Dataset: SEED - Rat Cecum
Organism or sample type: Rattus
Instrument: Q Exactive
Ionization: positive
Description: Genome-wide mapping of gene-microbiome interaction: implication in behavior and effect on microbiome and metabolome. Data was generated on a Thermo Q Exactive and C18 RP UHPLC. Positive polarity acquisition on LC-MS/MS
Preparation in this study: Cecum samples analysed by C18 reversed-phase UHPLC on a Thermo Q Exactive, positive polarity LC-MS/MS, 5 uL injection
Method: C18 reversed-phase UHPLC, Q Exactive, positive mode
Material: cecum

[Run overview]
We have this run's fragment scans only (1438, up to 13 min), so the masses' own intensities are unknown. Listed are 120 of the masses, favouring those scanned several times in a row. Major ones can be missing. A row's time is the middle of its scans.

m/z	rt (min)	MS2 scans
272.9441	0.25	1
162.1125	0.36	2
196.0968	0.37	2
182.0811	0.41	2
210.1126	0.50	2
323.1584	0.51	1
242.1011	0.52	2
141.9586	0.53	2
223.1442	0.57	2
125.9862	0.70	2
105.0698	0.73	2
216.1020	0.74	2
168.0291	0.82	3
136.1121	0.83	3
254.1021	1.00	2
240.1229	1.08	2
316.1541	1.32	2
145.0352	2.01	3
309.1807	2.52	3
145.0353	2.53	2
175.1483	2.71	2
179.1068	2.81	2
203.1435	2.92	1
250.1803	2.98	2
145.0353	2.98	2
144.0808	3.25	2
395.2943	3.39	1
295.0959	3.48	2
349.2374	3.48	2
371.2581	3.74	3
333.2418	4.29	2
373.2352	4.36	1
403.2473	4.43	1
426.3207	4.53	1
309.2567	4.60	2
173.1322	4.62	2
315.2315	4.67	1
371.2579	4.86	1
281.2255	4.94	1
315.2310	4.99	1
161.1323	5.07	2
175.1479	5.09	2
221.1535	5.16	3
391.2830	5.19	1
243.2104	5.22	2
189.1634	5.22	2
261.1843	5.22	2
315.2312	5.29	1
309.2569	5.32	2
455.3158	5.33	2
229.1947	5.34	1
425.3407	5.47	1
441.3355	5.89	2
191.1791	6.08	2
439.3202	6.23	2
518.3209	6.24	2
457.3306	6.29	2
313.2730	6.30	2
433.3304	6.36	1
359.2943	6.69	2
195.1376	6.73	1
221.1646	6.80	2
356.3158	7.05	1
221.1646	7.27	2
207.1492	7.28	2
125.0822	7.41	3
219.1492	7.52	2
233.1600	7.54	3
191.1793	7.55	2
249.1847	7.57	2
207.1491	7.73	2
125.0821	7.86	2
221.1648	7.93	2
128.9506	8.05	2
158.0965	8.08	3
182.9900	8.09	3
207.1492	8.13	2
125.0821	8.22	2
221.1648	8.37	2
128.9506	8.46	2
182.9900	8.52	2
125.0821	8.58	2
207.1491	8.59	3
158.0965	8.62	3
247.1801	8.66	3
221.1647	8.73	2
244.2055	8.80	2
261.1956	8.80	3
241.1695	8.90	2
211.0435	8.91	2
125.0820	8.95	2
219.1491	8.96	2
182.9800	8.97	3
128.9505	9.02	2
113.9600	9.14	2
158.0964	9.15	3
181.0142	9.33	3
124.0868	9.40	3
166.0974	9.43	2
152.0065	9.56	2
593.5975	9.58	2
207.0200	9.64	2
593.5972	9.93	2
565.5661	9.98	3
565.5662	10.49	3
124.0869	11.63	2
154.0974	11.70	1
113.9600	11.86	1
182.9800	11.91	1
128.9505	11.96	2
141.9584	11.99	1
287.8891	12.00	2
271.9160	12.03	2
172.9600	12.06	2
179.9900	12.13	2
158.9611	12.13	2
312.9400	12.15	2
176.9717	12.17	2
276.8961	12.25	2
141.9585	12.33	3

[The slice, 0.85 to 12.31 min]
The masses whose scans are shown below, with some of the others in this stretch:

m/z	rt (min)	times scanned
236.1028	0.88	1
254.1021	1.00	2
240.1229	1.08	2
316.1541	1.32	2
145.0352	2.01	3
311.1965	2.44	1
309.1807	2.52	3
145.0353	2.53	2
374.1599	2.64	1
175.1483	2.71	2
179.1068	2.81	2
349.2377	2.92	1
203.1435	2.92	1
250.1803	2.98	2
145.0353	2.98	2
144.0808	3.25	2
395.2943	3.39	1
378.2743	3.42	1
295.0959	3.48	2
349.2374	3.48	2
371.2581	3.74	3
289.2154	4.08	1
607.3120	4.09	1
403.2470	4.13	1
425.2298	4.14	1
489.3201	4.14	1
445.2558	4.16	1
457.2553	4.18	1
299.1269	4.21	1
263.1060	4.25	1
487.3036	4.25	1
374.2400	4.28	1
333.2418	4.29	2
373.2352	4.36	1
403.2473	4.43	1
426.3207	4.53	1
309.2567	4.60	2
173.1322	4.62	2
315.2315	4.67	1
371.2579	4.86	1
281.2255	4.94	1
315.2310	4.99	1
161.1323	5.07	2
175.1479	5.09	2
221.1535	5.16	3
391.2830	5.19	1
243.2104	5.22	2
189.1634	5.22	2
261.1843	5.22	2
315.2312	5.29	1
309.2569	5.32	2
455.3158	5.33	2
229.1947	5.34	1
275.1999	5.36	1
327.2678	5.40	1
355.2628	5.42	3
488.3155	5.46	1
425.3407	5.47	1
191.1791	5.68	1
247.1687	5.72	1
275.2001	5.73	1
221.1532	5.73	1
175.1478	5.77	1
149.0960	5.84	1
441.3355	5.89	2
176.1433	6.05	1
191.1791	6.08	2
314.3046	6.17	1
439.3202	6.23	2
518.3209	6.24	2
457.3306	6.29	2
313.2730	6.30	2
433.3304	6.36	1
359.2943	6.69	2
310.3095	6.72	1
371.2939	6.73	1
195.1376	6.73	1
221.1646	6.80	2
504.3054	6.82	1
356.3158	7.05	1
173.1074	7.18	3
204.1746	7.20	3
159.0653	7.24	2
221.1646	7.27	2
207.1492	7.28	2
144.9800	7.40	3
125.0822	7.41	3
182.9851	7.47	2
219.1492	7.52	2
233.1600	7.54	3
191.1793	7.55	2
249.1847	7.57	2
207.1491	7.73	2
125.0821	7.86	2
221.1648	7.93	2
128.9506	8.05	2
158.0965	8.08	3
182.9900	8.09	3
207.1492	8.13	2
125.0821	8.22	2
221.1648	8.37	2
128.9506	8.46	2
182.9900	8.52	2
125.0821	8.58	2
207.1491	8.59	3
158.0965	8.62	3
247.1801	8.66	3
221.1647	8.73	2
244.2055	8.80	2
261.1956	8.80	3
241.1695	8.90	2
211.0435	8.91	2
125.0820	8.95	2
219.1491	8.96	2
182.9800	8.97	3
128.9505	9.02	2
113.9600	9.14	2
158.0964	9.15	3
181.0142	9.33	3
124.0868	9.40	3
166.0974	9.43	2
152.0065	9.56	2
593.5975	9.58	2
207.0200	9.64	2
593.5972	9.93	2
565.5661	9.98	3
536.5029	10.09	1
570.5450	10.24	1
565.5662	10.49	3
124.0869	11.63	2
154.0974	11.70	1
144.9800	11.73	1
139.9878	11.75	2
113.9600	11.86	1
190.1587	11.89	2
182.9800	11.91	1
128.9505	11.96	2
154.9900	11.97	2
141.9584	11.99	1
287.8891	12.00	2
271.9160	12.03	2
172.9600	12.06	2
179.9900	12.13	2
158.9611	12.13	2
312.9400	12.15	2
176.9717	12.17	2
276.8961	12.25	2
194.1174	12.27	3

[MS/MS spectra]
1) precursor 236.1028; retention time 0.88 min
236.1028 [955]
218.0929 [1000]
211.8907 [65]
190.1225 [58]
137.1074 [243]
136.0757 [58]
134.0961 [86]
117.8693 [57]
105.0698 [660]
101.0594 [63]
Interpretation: Ion C11H14N3O3+, likely [M+H]+ of C11H13N3O3; structure open. Confidence 0.85.

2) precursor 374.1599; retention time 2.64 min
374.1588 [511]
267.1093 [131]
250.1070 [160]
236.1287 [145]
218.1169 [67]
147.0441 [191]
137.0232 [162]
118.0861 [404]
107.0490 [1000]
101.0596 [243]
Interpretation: Tentative composition C20H24NO6+. Confidence 0.68.

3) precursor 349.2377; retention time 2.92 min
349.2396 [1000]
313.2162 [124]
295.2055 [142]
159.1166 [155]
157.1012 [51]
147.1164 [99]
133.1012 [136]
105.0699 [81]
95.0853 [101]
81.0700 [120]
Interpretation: Level 3: related to the [M+H-H2O]+ ion of cholic acid, CC(CCC(=O)O)C1CCC2C3C(O)CC4CC(O)CCC4(C)C3CC(O)C12C, with -C3H6 (-42.0470 Da). Ion formula C21H33O4+. The scaffold is a hypothesis.

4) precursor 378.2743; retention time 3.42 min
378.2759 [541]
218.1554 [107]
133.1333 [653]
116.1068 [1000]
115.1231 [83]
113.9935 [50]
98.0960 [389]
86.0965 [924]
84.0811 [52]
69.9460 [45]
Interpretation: Ion C21H36N3O3+, likely [M+H]+ of C21H35N3O3; structure open. Confidence 0.98.

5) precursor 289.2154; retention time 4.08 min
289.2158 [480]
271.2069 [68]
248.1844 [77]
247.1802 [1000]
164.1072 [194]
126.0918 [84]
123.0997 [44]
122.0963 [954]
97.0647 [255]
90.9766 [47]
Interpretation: Tentative composition C19H29O2+. This scan alone may not settle the call. Some main peaks are unassigned, so the spectrum may be mixed.

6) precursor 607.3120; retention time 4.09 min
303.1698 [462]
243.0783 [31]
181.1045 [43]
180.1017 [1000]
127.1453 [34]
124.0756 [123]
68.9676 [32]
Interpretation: Tentative composition C33H43N4O7+. Confidence 0.72.

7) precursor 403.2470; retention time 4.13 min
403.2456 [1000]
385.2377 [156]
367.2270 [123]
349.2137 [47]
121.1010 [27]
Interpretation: Mass differences fit H2O to 385.2377, 2 H2O to 367.2270. Tentatively Dehydrocholic acid, CC(CCC(=O)O)C1CCC2C3C(=O)CC4CC(=O)CCC4(C)C3CC(=O)C12C or a related isomer (C24H34O5, [M+H]+). Confidence 0.64. Likely class: Steroids and steroid derivatives.

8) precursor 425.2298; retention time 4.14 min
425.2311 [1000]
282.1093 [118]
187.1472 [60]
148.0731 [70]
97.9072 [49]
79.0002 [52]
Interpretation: Elutes with scan 7, and the two masses fit one molecule, C24H34O5, as [M+H]+ there and [M+Na]+ here. The ion is then C24H34NaO5+.

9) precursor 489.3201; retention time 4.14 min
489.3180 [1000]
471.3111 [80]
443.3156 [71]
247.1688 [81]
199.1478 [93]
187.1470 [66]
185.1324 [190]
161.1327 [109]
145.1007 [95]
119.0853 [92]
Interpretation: The ion is C29H45O6+. Confidence 0.96.

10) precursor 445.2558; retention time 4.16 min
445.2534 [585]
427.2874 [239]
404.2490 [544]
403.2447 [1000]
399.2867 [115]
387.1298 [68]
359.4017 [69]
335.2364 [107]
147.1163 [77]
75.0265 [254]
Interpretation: Mass differences fit C2H2O to 403.2447. Ion C24H38NaO6+, likely [M+Na]+ of C24H38O6; structure open.

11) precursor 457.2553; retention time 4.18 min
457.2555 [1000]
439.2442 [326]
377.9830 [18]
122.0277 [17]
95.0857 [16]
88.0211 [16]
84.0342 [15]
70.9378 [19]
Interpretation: Mass differences fit H2O to 439.2442. Tentative composition C25H38NaO6+. Confidence 0.71.

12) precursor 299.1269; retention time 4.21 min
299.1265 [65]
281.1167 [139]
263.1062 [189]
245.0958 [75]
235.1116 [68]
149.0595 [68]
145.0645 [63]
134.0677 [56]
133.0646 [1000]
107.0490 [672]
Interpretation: C18H18O4, seen as [M+H]+. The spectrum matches Enterolactone, C(c1cccc(O)c1)C1C(=O)OCC1Cc1cccc(O)c1 (MSI level 2).

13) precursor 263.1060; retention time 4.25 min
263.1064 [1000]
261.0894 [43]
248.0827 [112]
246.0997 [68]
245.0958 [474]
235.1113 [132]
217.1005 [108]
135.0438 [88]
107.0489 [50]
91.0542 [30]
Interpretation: Comes out with scan 12, and the two masses fit one molecule, C18H18O4, as [M+H]+ there and [M+H-2H2O]+ here. The ion is then C18H15O2+.

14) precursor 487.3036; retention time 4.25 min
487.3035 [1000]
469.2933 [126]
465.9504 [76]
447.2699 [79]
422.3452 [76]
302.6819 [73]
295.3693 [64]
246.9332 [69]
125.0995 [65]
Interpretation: Mass differences fit H2O to 469.2933. The ion is C27H44NaO6+. This scan alone may not settle the call.

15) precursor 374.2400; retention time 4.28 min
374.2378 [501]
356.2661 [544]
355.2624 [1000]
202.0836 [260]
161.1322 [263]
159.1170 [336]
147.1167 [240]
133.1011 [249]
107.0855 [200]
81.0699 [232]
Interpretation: Fragments with one fitting formula: 161.1322 C12H17+, 159.1170 C12H15+, 147.1167 C11H15+, 133.1011 C10H13+, 81.0699 C6H9+. No formula scored well. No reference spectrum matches.

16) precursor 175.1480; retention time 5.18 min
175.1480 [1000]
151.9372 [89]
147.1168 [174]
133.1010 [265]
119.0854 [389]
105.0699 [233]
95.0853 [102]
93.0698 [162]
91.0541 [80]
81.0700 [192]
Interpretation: The ion is C13H19+. Confidence 1.00.
Candidates for C13H20O [M+H-H2O]+, with the chance of each: 2,5,5-trimethyl-1,3,6,7-tetrahydronaphthalen-2-ol, CC1(O)CC=C2C(=CCCC2(C)C)C1, p=12%; CC1=CC2=CC(O)CC(C)(C)C2CC1 (in silico), p=3%; none of these, p=85%

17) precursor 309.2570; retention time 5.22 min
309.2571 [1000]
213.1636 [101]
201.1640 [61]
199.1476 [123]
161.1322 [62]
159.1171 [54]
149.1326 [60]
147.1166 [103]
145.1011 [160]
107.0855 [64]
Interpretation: Tentative composition C23H33+. Confidence 0.58.

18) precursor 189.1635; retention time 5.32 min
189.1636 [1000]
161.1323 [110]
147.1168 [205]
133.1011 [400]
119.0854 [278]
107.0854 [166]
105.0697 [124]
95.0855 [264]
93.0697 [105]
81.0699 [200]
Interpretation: The ion is C14H21+. Confidence 1.00.

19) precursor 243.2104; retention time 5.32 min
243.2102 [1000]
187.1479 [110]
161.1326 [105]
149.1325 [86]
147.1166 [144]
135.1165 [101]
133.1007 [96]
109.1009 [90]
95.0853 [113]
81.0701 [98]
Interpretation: The ion is C18H27+. Confidence 1.00.

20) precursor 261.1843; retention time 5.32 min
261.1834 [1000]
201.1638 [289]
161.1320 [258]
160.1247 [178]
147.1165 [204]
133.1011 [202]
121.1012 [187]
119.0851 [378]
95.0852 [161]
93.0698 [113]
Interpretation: The ion is C17H25O2+. Confidence 1.00.

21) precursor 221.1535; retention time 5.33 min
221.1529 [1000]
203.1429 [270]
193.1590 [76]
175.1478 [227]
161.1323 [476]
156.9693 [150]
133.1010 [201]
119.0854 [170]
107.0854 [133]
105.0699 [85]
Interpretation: Ion C14H21O2+, likely [M+H]+ of C14H20O2; structure open. Confidence 0.83.

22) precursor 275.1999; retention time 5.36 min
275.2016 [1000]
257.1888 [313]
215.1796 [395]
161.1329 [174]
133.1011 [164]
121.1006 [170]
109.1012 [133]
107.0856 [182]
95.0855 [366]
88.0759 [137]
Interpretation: The ion is C18H27O2+. Confidence 0.99.
Candidates for C18H28O3 [M+H-H2O]+, with the chance of each: 17beta-Hydroxy-2-oxa-5alpha-androstan-3-one, CC12CCC3C(CCC4CC(=O)OCC43C)C1CCC2O, p=26%; CC12CCC3C(CCC4OC(=O)CCC43C)C1CCC2O, p=3%; none of these, p=71%

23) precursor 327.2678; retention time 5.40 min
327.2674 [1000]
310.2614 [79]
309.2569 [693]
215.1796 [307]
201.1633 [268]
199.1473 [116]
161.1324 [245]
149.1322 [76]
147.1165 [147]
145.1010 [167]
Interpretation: The ion is C23H35O+. Confidence 1.00.
Candidates for C23H34O [M+H]+, with the chance of each: C=C1C=CCC23CCC4C(CCC5CC(O)CCC54C)C2CCC13, p=7%; C#CC(C)C1CCC2C3CC=C4CC(O)CCC4(C)C3CCC12C, p=6%; CC1CC(O)CC2CCC3=C4CCC5CCCCC5C4=CCC3C12, p=3%; none of these, p=84%

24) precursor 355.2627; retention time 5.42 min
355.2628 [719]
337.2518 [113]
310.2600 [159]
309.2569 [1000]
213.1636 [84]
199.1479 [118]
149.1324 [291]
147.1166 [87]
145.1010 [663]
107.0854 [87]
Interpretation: The ion is C24H35O2+. Confidence 1.00. Likely class: Steroids and steroid derivatives.

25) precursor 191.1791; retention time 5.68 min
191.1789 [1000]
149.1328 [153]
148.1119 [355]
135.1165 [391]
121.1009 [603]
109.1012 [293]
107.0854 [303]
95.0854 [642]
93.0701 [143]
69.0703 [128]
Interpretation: The ion is C14H23+. Confidence 1.00.

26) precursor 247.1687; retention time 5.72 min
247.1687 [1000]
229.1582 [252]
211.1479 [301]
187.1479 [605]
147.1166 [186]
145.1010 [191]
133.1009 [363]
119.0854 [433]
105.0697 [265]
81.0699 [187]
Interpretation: The ion is C16H23O2+. May be an in-source fragment. Confidence 1.00.

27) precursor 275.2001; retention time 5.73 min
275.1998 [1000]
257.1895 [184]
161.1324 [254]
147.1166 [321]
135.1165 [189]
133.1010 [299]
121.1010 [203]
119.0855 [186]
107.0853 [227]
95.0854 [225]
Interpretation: The ion is C18H27O2+. Confidence 1.00. Likely class: Fatty Acyls.

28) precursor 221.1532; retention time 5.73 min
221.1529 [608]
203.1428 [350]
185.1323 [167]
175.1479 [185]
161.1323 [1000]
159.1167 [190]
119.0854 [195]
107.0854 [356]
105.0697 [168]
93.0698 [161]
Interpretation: The ion is C14H21O2+. Confidence 1.00.

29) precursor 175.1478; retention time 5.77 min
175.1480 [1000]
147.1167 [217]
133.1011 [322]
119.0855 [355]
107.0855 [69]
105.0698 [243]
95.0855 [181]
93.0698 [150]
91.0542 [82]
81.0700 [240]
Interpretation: The ion is C13H19+. Confidence 1.00.

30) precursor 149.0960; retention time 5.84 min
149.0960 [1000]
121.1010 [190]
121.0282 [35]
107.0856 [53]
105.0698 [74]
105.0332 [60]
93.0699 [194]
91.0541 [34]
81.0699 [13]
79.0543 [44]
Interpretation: The ion is C10H13O+. Confidence 1.00.

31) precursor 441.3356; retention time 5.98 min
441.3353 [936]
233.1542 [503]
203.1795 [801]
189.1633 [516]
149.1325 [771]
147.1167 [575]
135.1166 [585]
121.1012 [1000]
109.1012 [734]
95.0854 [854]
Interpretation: Level 3: related to the [M+H-2H2O]+ ion of Obeticholic acid, CCC1C(O)C2C3CCC(C(C)CCC(=O)O)C3(C)CCC2C2(C)CCC(O)CC12, with +C3H4O (+56.0262 Da). That gives C29H45O3+. The link is tentative.

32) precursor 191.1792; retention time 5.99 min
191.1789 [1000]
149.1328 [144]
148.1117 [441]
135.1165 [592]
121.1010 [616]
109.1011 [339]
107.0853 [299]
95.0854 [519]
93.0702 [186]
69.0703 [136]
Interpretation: The ion is C14H23+. Confidence 1.00.

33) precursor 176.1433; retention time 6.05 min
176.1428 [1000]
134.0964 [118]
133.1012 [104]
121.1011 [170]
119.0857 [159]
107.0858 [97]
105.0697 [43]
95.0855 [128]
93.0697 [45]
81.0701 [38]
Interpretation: The ion is C12H18N+. Confidence 0.99.

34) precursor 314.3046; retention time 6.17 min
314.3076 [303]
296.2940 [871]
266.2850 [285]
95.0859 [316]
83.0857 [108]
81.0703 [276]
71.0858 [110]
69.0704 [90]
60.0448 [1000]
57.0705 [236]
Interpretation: Ion C19H40NO2+, likely [M+H]+ of C19H39NO2; structure open. Confidence 0.84. Likely class: Organooxygen compounds.

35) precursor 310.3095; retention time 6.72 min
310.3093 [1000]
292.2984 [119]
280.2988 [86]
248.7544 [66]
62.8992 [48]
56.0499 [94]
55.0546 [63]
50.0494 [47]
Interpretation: The ion is C20H40NO+. Confidence 0.98.

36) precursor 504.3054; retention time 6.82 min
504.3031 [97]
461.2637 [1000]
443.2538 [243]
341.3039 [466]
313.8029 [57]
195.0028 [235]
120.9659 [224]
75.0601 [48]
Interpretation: [M+Na]+ of LPE 18:0, C23H48NO7P; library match, given at the level the spectrum supports.

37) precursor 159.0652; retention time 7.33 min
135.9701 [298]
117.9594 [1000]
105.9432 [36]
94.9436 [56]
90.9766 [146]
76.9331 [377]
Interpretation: Reads as inorganic or metal-containing ion. Confidence 0.80.

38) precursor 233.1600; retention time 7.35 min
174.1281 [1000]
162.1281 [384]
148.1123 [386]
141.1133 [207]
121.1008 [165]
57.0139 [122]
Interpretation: Fragments with one fitting formula: 141.1133 C6H13N4+. No formula scored well. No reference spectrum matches.

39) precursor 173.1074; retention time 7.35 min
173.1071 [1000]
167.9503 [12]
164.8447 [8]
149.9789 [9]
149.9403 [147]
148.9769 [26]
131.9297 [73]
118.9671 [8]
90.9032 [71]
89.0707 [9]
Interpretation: Reads as inorganic or metal-containing ion. Confidence 0.80.

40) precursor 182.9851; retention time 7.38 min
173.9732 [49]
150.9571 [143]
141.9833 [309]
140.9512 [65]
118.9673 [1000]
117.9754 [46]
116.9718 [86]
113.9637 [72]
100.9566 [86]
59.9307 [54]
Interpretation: Reads as inorganic or metal-containing ion. Confidence 0.80.

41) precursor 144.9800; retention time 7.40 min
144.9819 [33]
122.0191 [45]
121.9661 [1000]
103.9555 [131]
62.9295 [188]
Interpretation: Reads as inorganic or metal-containing ion. This scan alone may not settle the call. Confidence 0.78.

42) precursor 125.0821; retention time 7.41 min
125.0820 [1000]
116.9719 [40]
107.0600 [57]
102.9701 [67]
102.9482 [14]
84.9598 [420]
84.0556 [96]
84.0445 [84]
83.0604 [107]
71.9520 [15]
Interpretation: Ion C5H9N4+, likely [M+H]+ of C5H8N4; structure open.

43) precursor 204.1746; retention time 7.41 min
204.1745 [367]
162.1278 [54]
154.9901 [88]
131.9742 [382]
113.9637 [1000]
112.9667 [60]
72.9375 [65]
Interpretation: Tentative composition C14H22N+. Another ion of the same compound would help confirm this. Some main peaks are unassigned, so the spectrum may be mixed.

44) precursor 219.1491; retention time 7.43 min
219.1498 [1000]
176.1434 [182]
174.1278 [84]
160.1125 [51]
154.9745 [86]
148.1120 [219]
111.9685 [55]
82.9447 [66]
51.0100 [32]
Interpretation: Mass differences fit HNCO to 176.1434, CH3NO to 174.1278. Ion C13H19N2O+, likely [M+H]+ of C13H18N2O; structure open. Confidence 0.71.

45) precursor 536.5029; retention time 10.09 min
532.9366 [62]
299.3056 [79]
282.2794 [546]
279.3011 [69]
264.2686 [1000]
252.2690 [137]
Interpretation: Cer 18:1;O2/16:1, C34H65NO3, [M+H]+; ceramide by its class-specific fragments.

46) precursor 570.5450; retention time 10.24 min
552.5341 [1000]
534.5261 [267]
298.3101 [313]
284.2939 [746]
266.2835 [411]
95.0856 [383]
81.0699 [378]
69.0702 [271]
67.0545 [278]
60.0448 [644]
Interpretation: Ion C35H72NO4+, likely [M+H]+ of C35H71NO4; structure open. Confidence 0.98.

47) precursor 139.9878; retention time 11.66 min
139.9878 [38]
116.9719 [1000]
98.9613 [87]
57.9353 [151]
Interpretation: Reads as inorganic or metal-containing ion. Confidence 0.80.

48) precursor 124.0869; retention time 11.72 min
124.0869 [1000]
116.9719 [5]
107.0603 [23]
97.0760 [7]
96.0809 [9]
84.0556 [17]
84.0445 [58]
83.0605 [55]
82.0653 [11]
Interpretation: Mass differences fit NH3 to 107.0603, HCN to 97.0760. The ion is C6H10N3+. Confidence 1.00.

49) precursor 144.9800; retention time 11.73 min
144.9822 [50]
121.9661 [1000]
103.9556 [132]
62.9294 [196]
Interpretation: Reads as inorganic or metal-containing ion. This scan alone may not settle the call. Confidence 0.78.

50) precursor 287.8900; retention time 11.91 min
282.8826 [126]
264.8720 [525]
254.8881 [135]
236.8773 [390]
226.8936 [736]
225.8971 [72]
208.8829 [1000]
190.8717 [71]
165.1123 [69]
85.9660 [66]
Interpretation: Reads as inorganic or metal-containing ion. Confidence 0.80.

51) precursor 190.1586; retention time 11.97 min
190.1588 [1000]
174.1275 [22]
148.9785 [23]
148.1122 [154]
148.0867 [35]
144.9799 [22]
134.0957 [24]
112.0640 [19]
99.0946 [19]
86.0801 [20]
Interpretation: Mass differences fit C3H6 to 148.1122, C4H8 to 134.0957. Tentative composition C13H20N+. Confidence 0.87.
Candidates for C13H19N [M+H]+, with the chance of each: 3,4,7,8-tetramethyl-1,2,3,4-tetrahydroquinoline, Cc1ccc2c(c1C)NCC(C)C2C, p=9%; 4,6,7,8-tetramethyl-1,2,3,4-tetrahydroquinoline, Cc1cc2c(c(C)c1C)NCCC2C, p=4%; none of these, p=87%

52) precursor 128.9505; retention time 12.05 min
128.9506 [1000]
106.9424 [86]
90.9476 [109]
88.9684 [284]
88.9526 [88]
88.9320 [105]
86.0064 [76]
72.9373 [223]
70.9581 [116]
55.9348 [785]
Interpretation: Reads as inorganic or metal-containing ion. Confidence 0.80.

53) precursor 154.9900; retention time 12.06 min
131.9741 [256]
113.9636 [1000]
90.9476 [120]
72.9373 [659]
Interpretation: Reads as inorganic or metal-containing ion. Confidence 0.80.

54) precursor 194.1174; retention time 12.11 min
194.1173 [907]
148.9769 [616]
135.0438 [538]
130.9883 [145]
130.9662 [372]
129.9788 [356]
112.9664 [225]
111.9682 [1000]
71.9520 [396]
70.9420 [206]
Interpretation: Mass differences fit C3H9N to 135.0438. Ion C11H16NO2+, likely [M]+ of C11H16NO2; structure open. Some main peaks are unassigned, so the spectrum may be mixed.

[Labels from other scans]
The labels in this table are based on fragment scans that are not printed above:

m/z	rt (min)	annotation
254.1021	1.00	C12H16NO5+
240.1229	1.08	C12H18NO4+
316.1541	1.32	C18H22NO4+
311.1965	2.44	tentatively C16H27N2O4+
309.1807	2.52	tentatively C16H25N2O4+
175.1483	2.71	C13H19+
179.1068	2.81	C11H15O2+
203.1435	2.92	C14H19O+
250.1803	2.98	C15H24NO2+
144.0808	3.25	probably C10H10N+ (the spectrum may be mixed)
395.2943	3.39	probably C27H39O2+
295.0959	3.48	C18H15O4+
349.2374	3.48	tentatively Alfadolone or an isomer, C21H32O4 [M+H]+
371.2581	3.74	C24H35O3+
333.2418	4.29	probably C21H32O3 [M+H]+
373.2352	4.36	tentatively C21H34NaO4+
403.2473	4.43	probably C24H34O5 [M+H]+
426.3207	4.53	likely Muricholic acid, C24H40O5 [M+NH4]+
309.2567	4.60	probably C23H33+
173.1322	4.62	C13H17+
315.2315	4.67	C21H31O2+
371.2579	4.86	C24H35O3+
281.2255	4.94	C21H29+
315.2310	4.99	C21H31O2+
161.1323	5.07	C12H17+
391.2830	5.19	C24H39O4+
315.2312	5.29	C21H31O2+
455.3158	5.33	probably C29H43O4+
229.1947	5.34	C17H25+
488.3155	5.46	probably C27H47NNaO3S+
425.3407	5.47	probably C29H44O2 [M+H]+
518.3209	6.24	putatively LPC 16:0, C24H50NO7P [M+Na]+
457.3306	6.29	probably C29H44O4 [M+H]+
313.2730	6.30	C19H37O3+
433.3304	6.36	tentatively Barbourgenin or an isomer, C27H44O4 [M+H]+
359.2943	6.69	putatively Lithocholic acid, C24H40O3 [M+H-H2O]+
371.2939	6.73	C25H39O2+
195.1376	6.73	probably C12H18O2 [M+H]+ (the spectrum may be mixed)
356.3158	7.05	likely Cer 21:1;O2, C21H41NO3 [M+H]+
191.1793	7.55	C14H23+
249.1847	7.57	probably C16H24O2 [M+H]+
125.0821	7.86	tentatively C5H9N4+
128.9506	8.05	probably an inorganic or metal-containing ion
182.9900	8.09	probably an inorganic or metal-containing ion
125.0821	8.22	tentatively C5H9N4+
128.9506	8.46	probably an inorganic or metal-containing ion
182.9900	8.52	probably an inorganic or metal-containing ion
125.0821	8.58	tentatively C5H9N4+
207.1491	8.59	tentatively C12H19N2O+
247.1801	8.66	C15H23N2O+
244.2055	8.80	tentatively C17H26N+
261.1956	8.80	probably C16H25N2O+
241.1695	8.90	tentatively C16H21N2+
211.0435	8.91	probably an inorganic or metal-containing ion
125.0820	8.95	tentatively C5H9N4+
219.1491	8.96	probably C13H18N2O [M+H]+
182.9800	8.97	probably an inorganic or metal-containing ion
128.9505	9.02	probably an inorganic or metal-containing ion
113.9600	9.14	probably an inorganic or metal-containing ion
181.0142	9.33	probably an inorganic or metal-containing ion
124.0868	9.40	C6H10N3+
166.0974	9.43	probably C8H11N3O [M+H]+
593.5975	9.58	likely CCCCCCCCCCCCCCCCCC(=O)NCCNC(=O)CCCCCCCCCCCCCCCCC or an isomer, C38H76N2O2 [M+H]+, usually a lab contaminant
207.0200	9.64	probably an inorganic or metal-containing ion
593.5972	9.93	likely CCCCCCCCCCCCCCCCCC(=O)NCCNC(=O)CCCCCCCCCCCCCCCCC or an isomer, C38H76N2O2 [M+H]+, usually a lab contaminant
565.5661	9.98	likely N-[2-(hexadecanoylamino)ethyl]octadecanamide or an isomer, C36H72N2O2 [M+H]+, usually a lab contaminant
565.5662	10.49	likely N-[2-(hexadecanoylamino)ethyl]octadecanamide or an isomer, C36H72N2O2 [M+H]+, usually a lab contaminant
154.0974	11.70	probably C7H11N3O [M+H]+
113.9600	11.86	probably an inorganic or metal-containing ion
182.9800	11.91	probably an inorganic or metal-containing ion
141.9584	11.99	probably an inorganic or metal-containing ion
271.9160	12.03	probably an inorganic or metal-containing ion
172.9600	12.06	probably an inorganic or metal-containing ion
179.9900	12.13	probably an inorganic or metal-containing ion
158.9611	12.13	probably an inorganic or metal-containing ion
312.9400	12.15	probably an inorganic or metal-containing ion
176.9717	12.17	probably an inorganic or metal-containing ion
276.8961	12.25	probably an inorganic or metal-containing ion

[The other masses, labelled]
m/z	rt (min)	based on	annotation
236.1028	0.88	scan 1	probably C11H13N3O3 [M+H]+
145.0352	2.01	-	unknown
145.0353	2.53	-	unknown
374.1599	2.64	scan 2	tentatively C20H24NO6+
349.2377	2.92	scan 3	C21H33O4+
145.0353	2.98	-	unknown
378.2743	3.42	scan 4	probably C21H35N3O3 [M+H]+
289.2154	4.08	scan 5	tentatively C19H29O2+ (the spectrum may be mixed)
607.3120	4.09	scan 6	tentatively C33H43N4O7+
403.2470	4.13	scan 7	tentatively Dehydrocholic acid or an isomer, C24H34O5 [M+H]+
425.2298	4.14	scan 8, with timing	probably [M+Na]+ of the molecule that gives 403.2470 (tentatively Dehydrocholic acid or an isomer)
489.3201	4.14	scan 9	C29H45O6+
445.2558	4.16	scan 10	probably C24H38O6 [M+Na]+
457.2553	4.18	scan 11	tentatively C25H38NaO6+
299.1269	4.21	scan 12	putatively Enterolactone, C18H18O4 [M+H]+
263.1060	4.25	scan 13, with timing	probably [M+H-2H2O]+ of the molecule that gives 299.1269 (putatively Enterolactone)
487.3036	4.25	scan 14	probably C27H44NaO6+
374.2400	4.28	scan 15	unknown
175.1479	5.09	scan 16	C13H19+
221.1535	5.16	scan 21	probably C14H20O2 [M+H]+
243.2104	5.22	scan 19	C18H27+
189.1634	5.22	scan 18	C14H21+
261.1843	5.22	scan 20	C17H25O2+
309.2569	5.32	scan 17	tentatively C23H33+
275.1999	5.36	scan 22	C18H27O2+
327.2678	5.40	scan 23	C23H35O+
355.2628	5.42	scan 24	C24H35O2+
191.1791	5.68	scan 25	C14H23+
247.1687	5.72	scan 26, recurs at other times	C16H23O2+ (perhaps background, or a peak's tail)
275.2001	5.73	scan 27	C18H27O2+
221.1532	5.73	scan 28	C14H21O2+
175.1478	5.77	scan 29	C13H19+
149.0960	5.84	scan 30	C10H13O+
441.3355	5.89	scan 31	C29H45O3+
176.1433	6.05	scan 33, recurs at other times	C12H18N+ (perhaps background, or a peak's tail)
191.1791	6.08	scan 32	C14H23+
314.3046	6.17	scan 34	probably C19H39NO2 [M+H]+
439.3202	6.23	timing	probably [M+H-H2O]+ of the molecule that gives 457.3306 (C29H44O4)
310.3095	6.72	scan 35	C20H40NO+
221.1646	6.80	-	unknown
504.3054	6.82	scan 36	putatively LPE 18:0, C23H48NO7P [M+Na]+
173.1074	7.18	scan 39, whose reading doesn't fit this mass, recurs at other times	unknown (perhaps background, or a peak's tail)
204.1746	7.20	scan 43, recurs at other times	tentatively C14H22N+ (the spectrum may be mixed) (perhaps background, or a peak's tail)
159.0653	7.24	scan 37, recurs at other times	probably an inorganic or metal-containing ion (perhaps background, or a peak's tail)
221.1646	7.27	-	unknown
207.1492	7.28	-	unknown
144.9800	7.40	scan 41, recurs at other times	probably an inorganic or metal-containing ion (perhaps background, or a peak's tail)
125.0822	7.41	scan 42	probably C5H8N4 [M+H]+
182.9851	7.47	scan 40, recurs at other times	probably an inorganic or metal-containing ion (perhaps background, or a peak's tail)
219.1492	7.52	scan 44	probably C13H18N2O [M+H]+
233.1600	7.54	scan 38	unknown
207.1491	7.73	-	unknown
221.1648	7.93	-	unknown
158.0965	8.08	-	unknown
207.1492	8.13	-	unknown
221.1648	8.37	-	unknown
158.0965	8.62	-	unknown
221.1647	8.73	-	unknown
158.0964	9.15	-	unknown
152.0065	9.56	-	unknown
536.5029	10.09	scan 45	Cer 18:1;O2/16:1, C34H65NO3 [M+H]+
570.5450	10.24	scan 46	probably C35H71NO4 [M+H]+
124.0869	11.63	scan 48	C6H10N3+
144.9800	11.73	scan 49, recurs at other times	probably an inorganic or metal-containing ion (perhaps background, or a peak's tail)
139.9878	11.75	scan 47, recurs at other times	probably an inorganic or metal-containing ion (perhaps background, or a peak's tail)
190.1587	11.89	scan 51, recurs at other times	tentatively C13H20N+ (perhaps background, or a peak's tail)
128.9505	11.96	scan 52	probably an inorganic or metal-containing ion
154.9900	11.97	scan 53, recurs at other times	probably an inorganic or metal-containing ion (perhaps background, or a peak's tail)
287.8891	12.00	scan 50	probably an inorganic or metal-containing ion
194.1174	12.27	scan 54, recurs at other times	probably C11H16NO2 [M]+ (the spectrum may be mixed) (perhaps background, or a peak's tail)

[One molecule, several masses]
- At 4.13 min, 2 masses probably come from one molecule, tentatively Dehydrocholic acid or an isomer (C24H34O5): 403.2470 [M+H]+ and 425.2298 [M+Na]+.
- At 4.21 min, 2 masses probably come from one molecule, putatively Enterolactone (C18H18O4): 299.1269 [M+H]+ and 263.1060 [M+H-2H2O]+.
- At 6.29 min, 2 masses probably come from one molecule, C29H44O4: 457.3306 [M+H]+ and 439.3202 [M+H-H2O]+.